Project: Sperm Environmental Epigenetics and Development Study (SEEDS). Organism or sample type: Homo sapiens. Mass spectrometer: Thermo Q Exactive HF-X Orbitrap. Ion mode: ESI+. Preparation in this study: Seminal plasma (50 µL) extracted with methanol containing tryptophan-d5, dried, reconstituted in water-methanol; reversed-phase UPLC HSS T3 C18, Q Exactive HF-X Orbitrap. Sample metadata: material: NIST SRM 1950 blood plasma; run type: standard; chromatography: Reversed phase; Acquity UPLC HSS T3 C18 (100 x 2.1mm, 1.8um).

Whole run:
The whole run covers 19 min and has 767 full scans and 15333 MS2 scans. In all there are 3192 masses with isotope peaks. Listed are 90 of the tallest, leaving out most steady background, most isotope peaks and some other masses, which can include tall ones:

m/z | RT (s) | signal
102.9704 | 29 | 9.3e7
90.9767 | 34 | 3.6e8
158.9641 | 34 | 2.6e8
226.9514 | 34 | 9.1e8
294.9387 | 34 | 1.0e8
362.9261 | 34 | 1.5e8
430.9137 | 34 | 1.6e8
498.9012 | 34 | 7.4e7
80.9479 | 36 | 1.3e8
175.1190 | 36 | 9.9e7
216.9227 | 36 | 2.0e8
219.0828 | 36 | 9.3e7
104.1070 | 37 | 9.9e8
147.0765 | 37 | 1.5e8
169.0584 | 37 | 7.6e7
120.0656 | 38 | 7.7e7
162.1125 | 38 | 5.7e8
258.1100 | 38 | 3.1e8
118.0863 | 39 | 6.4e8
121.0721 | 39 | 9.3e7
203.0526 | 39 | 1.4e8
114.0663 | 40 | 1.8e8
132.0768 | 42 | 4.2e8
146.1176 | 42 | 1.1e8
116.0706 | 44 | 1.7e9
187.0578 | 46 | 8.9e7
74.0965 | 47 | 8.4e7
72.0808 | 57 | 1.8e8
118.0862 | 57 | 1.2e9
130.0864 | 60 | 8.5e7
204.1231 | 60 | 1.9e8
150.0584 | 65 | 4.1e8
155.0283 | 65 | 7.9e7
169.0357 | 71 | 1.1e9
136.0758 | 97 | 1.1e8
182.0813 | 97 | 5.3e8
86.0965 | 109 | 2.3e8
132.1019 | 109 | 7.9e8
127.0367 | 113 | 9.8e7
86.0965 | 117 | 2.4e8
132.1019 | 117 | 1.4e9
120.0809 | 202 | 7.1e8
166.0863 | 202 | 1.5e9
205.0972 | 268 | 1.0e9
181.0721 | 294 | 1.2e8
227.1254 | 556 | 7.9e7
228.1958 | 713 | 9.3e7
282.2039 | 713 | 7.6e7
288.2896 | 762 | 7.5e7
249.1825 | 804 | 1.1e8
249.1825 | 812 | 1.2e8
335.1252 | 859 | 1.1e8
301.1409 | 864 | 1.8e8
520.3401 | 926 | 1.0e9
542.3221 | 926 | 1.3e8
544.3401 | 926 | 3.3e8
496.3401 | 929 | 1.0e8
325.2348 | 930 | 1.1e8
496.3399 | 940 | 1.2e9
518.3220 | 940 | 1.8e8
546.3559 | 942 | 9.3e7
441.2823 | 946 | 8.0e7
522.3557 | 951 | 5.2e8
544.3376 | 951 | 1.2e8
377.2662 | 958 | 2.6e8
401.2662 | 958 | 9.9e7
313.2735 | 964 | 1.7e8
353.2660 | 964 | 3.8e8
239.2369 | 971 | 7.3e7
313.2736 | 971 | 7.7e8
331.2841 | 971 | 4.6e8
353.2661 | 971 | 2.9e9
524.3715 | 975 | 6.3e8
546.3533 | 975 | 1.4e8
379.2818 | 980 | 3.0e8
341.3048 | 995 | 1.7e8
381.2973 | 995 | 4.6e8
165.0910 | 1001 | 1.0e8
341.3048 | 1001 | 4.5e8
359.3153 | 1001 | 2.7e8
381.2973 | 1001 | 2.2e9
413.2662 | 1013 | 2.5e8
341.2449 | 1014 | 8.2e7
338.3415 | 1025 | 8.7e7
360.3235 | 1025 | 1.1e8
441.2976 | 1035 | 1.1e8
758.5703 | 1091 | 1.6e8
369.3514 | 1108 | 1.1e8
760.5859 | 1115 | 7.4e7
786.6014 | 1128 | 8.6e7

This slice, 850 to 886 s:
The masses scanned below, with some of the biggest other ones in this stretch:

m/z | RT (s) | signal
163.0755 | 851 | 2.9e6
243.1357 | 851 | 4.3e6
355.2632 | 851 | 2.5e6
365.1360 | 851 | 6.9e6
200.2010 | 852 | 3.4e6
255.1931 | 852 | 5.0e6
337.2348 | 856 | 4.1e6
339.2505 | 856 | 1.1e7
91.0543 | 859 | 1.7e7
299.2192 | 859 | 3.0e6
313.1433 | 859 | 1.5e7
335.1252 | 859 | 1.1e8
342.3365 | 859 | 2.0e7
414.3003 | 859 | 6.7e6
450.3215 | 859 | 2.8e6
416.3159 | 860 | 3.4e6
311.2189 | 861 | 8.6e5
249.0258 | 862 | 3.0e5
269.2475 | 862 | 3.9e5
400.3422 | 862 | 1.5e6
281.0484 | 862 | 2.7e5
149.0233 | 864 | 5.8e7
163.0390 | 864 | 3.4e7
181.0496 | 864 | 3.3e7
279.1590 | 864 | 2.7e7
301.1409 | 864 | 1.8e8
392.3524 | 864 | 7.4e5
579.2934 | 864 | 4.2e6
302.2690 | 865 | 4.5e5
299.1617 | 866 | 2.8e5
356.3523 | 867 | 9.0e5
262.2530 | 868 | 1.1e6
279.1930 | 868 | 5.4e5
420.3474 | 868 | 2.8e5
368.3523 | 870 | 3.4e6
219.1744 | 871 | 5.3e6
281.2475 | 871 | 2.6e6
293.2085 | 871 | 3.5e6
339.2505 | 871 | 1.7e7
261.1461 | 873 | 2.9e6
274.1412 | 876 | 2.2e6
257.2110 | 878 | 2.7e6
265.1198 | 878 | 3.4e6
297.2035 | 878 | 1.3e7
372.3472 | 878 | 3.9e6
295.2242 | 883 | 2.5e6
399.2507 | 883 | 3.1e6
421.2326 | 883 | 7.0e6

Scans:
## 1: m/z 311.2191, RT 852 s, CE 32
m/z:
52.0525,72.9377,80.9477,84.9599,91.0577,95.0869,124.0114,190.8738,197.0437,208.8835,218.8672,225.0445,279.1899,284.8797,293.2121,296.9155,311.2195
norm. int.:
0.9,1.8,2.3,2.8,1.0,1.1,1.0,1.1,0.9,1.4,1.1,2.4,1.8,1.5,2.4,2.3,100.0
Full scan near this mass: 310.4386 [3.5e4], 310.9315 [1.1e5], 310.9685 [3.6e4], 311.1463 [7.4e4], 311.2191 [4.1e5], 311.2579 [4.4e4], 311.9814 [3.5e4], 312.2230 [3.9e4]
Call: Ion formula probably C16H32NaO4+. A better scan would help confirm this.

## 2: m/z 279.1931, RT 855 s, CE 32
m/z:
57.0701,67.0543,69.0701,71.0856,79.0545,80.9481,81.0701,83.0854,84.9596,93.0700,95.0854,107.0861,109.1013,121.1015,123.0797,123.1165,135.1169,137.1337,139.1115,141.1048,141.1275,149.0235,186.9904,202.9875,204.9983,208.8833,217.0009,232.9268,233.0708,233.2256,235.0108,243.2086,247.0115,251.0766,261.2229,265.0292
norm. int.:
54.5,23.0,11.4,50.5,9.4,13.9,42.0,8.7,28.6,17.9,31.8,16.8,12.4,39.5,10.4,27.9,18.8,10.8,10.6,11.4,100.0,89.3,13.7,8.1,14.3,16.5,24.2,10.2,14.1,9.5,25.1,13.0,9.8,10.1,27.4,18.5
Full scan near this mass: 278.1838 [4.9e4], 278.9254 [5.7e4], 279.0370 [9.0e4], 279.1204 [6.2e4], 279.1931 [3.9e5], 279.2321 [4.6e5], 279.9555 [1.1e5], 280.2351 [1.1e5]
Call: Low-mass fragments fit 141.1275 C9H17O+, 139.1115 C9H15O+, 123.1165 C9H15+, 109.1013 C8H13+, 95.0854 C7H11+, 83.0854 C6H11+, 81.0701 C6H9+, 79.0545 C6H7+, 71.0856 C5H11+, 69.0701 C5H9+, 67.0543 C5H7+, 57.0701 C4H9+. No confident formula. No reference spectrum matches. The spectrum may be mixed.

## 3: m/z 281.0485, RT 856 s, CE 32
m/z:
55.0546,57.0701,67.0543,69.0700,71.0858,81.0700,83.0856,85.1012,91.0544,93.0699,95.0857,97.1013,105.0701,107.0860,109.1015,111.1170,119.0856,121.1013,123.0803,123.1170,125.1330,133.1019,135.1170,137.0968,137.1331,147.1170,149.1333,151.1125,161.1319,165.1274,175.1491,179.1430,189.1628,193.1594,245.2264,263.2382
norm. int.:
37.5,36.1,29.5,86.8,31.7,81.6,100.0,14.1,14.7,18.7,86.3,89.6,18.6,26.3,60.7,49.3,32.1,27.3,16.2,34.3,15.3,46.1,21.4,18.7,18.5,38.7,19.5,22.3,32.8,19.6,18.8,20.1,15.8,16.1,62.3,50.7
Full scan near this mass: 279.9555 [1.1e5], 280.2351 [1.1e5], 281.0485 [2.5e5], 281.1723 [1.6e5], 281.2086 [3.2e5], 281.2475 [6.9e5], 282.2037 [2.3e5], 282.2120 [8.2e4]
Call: Low-mass fragments fit 123.0803 C8H11O+, 119.0856 C9H11+, 107.0860 C8H11+, 105.0701 C8H9+, 95.0857 C7H11+, 93.0699 C7H9+, 91.0544 C7H7+, 81.0700 C6H9+, 71.0858 C5H11+, 69.0700 C5H9+, 67.0543 C5H7+, 57.0701 C4H9+, 55.0546 C4H7+. No confident formula. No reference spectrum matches. The spectrum may be mixed.

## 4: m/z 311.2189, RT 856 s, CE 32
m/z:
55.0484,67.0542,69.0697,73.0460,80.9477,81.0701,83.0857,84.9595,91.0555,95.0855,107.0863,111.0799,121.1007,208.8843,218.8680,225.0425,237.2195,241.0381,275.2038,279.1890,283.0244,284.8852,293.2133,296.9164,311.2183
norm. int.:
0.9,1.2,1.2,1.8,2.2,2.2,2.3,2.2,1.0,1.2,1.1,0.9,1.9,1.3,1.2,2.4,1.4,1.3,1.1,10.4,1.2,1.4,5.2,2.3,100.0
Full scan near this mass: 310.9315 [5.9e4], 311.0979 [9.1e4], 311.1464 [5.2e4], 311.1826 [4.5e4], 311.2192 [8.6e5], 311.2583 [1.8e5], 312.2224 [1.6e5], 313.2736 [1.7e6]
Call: Ion C16H32NaO4+, likely [M+Na]+ of C16H32O4; structure open.

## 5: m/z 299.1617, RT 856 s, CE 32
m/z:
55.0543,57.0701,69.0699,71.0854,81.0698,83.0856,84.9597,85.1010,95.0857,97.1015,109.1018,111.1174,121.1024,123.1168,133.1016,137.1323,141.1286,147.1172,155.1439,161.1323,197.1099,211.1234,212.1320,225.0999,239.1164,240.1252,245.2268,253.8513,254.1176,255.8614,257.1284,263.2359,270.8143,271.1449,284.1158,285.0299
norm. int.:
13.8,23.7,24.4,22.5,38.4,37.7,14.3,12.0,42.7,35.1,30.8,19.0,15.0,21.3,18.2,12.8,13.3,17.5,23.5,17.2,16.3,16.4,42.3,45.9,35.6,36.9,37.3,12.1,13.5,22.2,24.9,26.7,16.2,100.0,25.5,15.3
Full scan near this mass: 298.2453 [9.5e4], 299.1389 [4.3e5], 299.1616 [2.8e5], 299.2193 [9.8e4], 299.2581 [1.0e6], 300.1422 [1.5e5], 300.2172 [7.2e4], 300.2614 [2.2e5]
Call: Ion formula probably C17H24NaO3+. Another ion of the same compound would help confirm this. The spectrum may be mixed.

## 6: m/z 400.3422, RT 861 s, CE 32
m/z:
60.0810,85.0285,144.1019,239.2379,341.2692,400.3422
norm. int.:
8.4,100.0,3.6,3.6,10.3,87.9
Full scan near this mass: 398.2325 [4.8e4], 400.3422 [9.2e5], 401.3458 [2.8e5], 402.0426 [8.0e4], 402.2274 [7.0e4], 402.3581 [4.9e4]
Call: The ion is C23H46NO4+. Class: Fatty Acyls.
Peaks: m/z 400.3422 C23H46NO4+ precursor; m/z 341.2692 C20H37O4+ loss of C3H9N; m/z 85.0285 C4H5O2+; m/z 60.0810 C3H10N+

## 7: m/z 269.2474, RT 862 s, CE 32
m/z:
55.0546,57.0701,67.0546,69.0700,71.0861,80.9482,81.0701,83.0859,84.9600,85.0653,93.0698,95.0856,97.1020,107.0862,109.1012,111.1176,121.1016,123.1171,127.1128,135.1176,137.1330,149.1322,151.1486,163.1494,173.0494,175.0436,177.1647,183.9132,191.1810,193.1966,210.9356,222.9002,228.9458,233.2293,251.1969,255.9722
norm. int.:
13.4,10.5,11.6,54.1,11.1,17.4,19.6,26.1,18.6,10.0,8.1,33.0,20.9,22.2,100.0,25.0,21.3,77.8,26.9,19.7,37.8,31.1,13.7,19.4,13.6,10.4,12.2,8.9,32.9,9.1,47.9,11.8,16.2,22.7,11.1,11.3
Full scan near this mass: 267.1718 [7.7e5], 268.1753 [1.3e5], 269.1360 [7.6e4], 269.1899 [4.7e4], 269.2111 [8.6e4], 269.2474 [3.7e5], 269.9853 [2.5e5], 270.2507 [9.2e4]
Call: Ion C17H33O2+, likely [M+H]+ of C17H32O2; structure open. The spectrum may be mixed.
Peaks: m/z 151.1486 C11H19+; m/z 137.1330 C10H17+; m/z 135.1176 C10H15+; m/z 127.1128 C8H15O+; m/z 123.1171 C9H15+; m/z 121.1016 C9H13+; m/z 111.1176 C8H15+; m/z 109.1012 C8H13+; m/z 107.0862 C8H11+; m/z 97.1020 C7H13+; m/z 95.0856 C7H11+; m/z 93.0698 C7H9+; m/z 85.0653 C5H9O+; m/z 83.0859 C6H11+; m/z 81.0701 C6H9+; m/z 71.0861 C5H11+; m/z 69.0700 C5H9+; m/z 67.0546 C5H7+; m/z 57.0701 C4H9+; m/z 55.0546 C4H7+
Structure candidates for C17H32O2 [M+H]+, most likely first: CC(O)CC1C(C)(O)CCC2C(C)(C)CCCC21C 0.16; other 0.84

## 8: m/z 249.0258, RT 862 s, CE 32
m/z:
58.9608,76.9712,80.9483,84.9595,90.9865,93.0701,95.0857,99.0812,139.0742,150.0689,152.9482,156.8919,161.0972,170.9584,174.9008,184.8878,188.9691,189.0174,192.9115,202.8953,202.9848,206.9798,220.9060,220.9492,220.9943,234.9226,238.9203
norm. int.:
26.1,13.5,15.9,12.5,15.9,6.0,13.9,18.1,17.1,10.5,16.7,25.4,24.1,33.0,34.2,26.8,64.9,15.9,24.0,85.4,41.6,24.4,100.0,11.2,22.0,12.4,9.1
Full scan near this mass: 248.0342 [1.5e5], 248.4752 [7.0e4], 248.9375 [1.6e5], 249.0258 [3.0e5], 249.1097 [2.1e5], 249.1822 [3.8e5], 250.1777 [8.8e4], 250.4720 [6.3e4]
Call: Likely inorganic or metal-containing ion. The spectrum may be mixed.

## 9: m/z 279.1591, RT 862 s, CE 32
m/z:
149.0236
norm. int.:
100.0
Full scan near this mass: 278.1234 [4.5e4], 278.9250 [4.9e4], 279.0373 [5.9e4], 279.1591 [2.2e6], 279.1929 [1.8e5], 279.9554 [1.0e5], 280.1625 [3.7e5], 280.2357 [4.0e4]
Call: [M+H]+ of C16H22O4; a weak lead is Dibutyl phthalate, CCCCOC(=O)c1ccccc1C(=O)OCCCC or something close to it. Class: Benzene and substituted derivatives.
Peaks: m/z 149.0236 C8H5O3+
Structure candidates for C16H22O4 [M+H]+, most likely first: Dibutyl phthalate, CCCCOC(=O)c1ccccc1C(=O)OCCCC 0.47; Diisobutyl phthalate, CC(C)COC(=O)c1ccccc1C(=O)OCC(C)C 0.10; Octyl hydrogen phthalate, CCCCCCCCOC(=O)c1ccccc1C(=O)O 0.06; Butyl isobutyl phthalate, CCCCOC(=O)c1ccccc1C(=O)OCC(C)C 0.05; other 0.32

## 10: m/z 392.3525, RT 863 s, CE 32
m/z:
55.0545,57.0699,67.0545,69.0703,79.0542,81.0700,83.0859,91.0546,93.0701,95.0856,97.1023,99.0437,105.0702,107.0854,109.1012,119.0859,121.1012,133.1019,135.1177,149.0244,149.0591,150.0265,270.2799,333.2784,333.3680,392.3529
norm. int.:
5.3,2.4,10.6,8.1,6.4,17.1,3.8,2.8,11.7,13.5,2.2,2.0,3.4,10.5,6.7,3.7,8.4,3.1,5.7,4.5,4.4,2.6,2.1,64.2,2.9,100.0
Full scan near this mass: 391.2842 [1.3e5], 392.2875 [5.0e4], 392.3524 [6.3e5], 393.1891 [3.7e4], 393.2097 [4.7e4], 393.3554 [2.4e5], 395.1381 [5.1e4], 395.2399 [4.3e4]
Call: Probably FA 20:3 ester of choline, C25H46NO2, as [M]+.
Peaks: m/z 392.3529 C25H46NO2+ precursor; m/z 333.2784 C22H37O2+ loss of C3H9N; m/z 149.0591 C9H9O2+; m/z 135.1177 C10H15+; m/z 133.1019 C10H13+; m/z 121.1012 C9H13+; m/z 119.0859 C9H11+; m/z 109.1012 C8H13+; m/z 107.0854 C8H11+; m/z 105.0702 C8H9+; m/z 95.0856 C7H11+; m/z 93.0701 C7H9+; m/z 91.0546 C7H7+; m/z 83.0859 C6H11+; m/z 81.0700 C6H9+; m/z 79.0542 C6H7+; m/z 69.0703 C5H9+; m/z 67.0545 C5H7+; m/z 55.0545 C4H7+

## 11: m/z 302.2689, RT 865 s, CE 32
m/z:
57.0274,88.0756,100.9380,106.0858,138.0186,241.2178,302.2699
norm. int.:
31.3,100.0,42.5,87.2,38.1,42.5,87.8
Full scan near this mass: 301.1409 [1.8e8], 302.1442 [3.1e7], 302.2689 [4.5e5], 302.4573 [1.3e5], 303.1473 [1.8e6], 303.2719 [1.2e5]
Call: Ion C17H36NO3+, likely [M+H]+ of C17H35NO3; structure open. Class: Fatty Acyls.
Peaks: m/z 302.2699 C17H36NO3+ precursor; m/z 106.0858 C4H12NO2+; m/z 88.0756 C4H10NO+
Structure candidates for C17H35NO3 [M+H]+, most likely first: N,N-bis(2-hydroxyethyl)tridecanamide, CCCCCCCCCCCCC(=O)N(CCO)CCO 0.48; 2-(2-hydroxyethylamino)ethyl tridecanoate, CCCCCCCCCCCCC(=O)OCCNCCO 0.06; other 0.46

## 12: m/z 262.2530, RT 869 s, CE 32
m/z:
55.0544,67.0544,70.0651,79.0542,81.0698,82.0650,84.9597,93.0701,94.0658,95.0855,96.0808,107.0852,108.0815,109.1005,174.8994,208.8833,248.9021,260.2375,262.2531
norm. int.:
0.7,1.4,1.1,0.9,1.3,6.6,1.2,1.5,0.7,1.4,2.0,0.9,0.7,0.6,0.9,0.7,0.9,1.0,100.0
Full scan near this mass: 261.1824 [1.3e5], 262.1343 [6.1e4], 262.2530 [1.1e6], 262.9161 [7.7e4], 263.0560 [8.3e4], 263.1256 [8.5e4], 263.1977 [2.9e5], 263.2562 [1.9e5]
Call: The ion is C18H32N+.
Peaks: m/z 262.2531 C18H32N+ precursor; m/z 109.1005 C8H13+; m/z 108.0815 C7H10N+; m/z 107.0852 C8H11+; m/z 96.0808 C6H10N+; m/z 95.0855 C7H11+; m/z 94.0658 C6H8N+; m/z 93.0701 C7H9+; m/z 82.0650 C5H8N+; m/z 81.0698 C6H9+; m/z 79.0542 C6H7+; m/z 70.0651 C4H8N+; m/z 67.0544 C5H7+; m/z 55.0544 C4H7+

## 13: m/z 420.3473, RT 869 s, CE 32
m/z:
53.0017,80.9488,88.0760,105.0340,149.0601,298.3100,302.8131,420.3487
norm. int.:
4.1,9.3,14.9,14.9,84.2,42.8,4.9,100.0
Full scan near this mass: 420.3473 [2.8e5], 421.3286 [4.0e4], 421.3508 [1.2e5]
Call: Ion C26H46NO3+, likely [M+H]+ of C26H45NO3; structure open. Class: Benzene and substituted derivatives.
Peaks: m/z 420.3487 C26H46NO3+ precursor; m/z 298.3100 C19H40NO+; m/z 149.0601 C9H9O2+; m/z 105.0340 C7H5O+; m/z 88.0760 C4H10NO+; m/z 53.0017 C3HO+
Structure candidates for C26H45NO3 [M+H]+, most likely first: CCCCCCCCCCCCCCCN(CCO)CCOC(=O)c1ccccc1 (in silico) 0.23; other 0.77

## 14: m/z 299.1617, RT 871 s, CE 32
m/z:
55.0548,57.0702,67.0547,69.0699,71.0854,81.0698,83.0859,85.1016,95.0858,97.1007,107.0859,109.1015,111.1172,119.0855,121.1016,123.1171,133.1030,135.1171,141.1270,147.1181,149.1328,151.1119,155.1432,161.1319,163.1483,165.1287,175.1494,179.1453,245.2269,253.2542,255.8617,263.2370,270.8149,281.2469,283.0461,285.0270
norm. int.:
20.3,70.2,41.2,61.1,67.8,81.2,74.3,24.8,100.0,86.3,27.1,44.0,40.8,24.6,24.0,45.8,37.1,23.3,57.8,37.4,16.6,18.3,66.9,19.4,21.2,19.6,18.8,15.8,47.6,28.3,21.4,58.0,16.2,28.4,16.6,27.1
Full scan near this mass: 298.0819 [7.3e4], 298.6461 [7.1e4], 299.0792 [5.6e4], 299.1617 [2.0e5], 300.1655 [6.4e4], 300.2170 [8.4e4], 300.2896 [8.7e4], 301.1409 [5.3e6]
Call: The ion is C17H24NaO3+. Another ion of the same compound would help confirm this.
Peaks: m/z 163.1483 C12H19+; m/z 161.1319 C12H17+; m/z 155.1432 C10H19O+; m/z 151.1119 C10H15O+; m/z 149.1328 C11H17+; m/z 141.1270 C9H17O+; m/z 135.1171 C10H15+; m/z 123.1171 C9H15+; m/z 121.1016 C9H13+; m/z 119.0855 C9H11+; m/z 111.1172 C8H15+; m/z 109.1015 C8H13+; m/z 107.0859 C8H11+; m/z 97.1007 C7H13+; m/z 95.0858 C7H11+; m/z 85.1016 C6H13+; m/z 83.0859 C6H11+; m/z 81.0698 C6H9+; m/z 71.0854 C5H11+; m/z 69.0699 C5H9+; m/z 67.0547 C5H7+; m/z 57.0702 C4H9+; m/z 55.0548 C4H7+

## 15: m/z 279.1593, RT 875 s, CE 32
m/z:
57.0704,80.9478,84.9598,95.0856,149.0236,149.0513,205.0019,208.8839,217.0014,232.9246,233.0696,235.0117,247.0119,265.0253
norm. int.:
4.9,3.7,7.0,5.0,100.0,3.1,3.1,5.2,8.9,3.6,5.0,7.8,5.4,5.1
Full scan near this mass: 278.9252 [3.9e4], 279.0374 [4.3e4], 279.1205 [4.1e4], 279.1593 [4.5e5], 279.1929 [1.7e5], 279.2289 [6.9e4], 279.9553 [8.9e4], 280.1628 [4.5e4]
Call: The ion is C16H23O4+. Class: Benzene and substituted derivatives.
Peaks: m/z 149.0236 C8H5O3+; m/z 95.0856 C7H11+; m/z 57.0704 C4H9+
Structure candidates for C16H22O4 [M+H]+, most likely first: Dibutyl phthalate, CCCCOC(=O)c1ccccc1C(=O)OCCCC 0.26; O=C1CCC2(CC1)OOC1(O2)C2CC3CC(C2)CC1C3 0.17; Diisobutyl phthalate, CC(C)COC(=O)c1ccccc1C(=O)OCC(C)C 0.06; Octyl hydrogen phthalate, CCCCCCCCOC(=O)c1ccccc1C(=O)O 0.03; other 0.48

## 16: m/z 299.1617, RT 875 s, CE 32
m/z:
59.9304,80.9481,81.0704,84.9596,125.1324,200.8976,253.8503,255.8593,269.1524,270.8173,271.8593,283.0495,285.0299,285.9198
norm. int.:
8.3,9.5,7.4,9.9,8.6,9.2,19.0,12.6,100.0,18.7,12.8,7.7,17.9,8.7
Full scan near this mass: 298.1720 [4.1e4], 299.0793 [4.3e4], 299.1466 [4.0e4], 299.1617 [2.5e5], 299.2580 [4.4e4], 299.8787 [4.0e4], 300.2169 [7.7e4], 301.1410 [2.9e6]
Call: Losses from the precursor: CH2O to 269.1524. Low-mass fragments fit 125.1324 C9H17+, 81.0704 C6H9+. No confident formula. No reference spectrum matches.

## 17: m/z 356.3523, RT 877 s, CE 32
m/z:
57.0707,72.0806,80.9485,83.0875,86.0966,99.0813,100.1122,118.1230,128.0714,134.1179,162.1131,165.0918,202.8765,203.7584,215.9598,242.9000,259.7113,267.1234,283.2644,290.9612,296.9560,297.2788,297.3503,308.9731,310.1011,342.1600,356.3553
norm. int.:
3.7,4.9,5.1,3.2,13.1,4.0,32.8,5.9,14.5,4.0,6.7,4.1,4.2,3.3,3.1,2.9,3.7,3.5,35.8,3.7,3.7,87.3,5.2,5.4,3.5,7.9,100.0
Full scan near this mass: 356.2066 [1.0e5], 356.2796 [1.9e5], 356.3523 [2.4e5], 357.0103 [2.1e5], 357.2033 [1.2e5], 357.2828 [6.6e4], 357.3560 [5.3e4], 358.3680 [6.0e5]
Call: Losses from the precursor: C3H9N to 297.2788. Low-mass fragments fit 118.1230 C6H16NO+, 100.1122 C6H14N+, 86.0966 C5H12N+, 72.0806 C4H10N+. No confident formula. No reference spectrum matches. The spectrum may be mixed.

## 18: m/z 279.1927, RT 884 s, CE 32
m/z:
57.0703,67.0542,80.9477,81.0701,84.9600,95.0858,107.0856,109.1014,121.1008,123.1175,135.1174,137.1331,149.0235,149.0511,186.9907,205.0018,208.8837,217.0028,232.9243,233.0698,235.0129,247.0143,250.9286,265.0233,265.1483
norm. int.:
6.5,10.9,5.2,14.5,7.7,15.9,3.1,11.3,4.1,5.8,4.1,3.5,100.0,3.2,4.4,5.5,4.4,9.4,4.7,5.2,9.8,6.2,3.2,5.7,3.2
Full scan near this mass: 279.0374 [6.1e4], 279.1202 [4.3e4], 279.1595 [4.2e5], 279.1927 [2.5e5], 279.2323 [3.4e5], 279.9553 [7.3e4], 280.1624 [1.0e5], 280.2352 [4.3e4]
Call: The ion is C15H28NaO3+. Another ion of the same compound would help confirm this. The spectrum may be mixed.

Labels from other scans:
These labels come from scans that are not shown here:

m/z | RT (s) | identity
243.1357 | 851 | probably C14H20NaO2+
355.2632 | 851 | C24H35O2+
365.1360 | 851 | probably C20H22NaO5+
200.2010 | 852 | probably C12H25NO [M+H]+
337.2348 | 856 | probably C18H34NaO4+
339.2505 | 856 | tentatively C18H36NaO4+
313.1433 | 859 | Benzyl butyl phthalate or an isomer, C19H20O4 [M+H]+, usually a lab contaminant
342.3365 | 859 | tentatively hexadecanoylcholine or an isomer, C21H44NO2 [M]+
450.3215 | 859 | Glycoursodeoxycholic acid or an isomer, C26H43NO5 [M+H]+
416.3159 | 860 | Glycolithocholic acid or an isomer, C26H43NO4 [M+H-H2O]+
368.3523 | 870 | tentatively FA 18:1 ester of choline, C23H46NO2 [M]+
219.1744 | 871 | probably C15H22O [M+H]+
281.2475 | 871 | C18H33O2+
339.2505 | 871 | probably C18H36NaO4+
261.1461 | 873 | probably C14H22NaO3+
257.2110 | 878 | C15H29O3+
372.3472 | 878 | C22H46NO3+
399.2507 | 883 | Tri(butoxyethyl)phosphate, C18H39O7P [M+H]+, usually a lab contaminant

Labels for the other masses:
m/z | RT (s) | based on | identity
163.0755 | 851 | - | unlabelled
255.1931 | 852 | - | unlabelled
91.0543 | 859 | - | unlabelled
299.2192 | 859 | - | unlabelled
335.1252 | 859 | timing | probably [M+Na]+ of the molecule that gives 313.1433 (Benzyl butyl phthalate or an isomer), usually a lab contaminant
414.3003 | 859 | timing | probably [M+H-2H2O]+ of the molecule that gives 450.3215 (Glycoursodeoxycholic acid or an isomer)
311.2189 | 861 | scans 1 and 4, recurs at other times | probably C16H32O4 [M+Na]+ (perhaps background, or a peak's tail)
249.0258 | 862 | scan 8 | probably an inorganic or metal-containing ion
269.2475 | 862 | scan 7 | probably C17H32O2 [M+H]+ (the spectrum may be mixed)
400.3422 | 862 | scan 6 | C23H46NO4+
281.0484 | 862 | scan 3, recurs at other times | unlabelled (perhaps background, or a peak's tail)
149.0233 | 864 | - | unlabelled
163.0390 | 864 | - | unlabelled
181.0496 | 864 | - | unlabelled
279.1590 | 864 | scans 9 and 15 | tentatively Dibutyl phthalate or an isomer, C16H22O4 [M+H]+, usually a lab contaminant
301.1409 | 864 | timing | probably [M+Na]+ of the molecule that gives 279.1590 (tentatively Dibutyl phthalate or an isomer), usually a lab contaminant
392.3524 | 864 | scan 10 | likely FA 20:3 ester of choline, C25H46NO2 [M]+
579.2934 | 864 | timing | probably [2M+Na]+ of the molecule that gives 279.1590 (tentatively Dibutyl phthalate or an isomer), usually a lab contaminant
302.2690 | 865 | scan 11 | probably C17H35NO3 [M+H]+
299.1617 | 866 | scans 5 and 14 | tentatively C17H24NaO3+ (the spectrum may be mixed)
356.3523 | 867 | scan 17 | unlabelled
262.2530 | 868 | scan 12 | C18H32N+
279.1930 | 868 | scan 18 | probably C15H28NaO3+ (the spectrum may be mixed)
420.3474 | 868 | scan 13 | probably C26H45NO3 [M+H]+
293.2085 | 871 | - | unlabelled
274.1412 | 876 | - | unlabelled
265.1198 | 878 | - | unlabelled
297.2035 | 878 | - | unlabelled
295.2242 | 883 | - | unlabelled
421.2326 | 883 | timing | probably [M+Na]+ of the molecule that gives 399.2507 (Tri(butoxyethyl)phosphate), usually a lab contaminant

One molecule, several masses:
- At 859 s, 2 masses probably come from one molecule, Benzyl butyl phthalate or an isomer (C19H20O4), usually a lab contaminant: 313.1433 [M+H]+ and 335.1252 [M+Na]+.
- At 859 s, 2 masses probably come from one molecule, Glycoursodeoxycholic acid or an isomer (C26H43NO5): 450.3215 [M+H]+ and 414.3003 [M+H-2H2O]+.
- At 864 s, 3 masses probably come from one molecule, tentatively Dibutyl phthalate or an isomer (C16H22O4), usually a lab contaminant: 279.1590 [M+H]+, 301.1409 [M+Na]+ and 579.2934 [2M+Na]+.
- At 883 s, 2 masses probably come from one molecule, Tri(butoxyethyl)phosphate (C18H39O7P), usually a lab contaminant: 399.2507 [M+H]+ and 421.2326 [M+Na]+.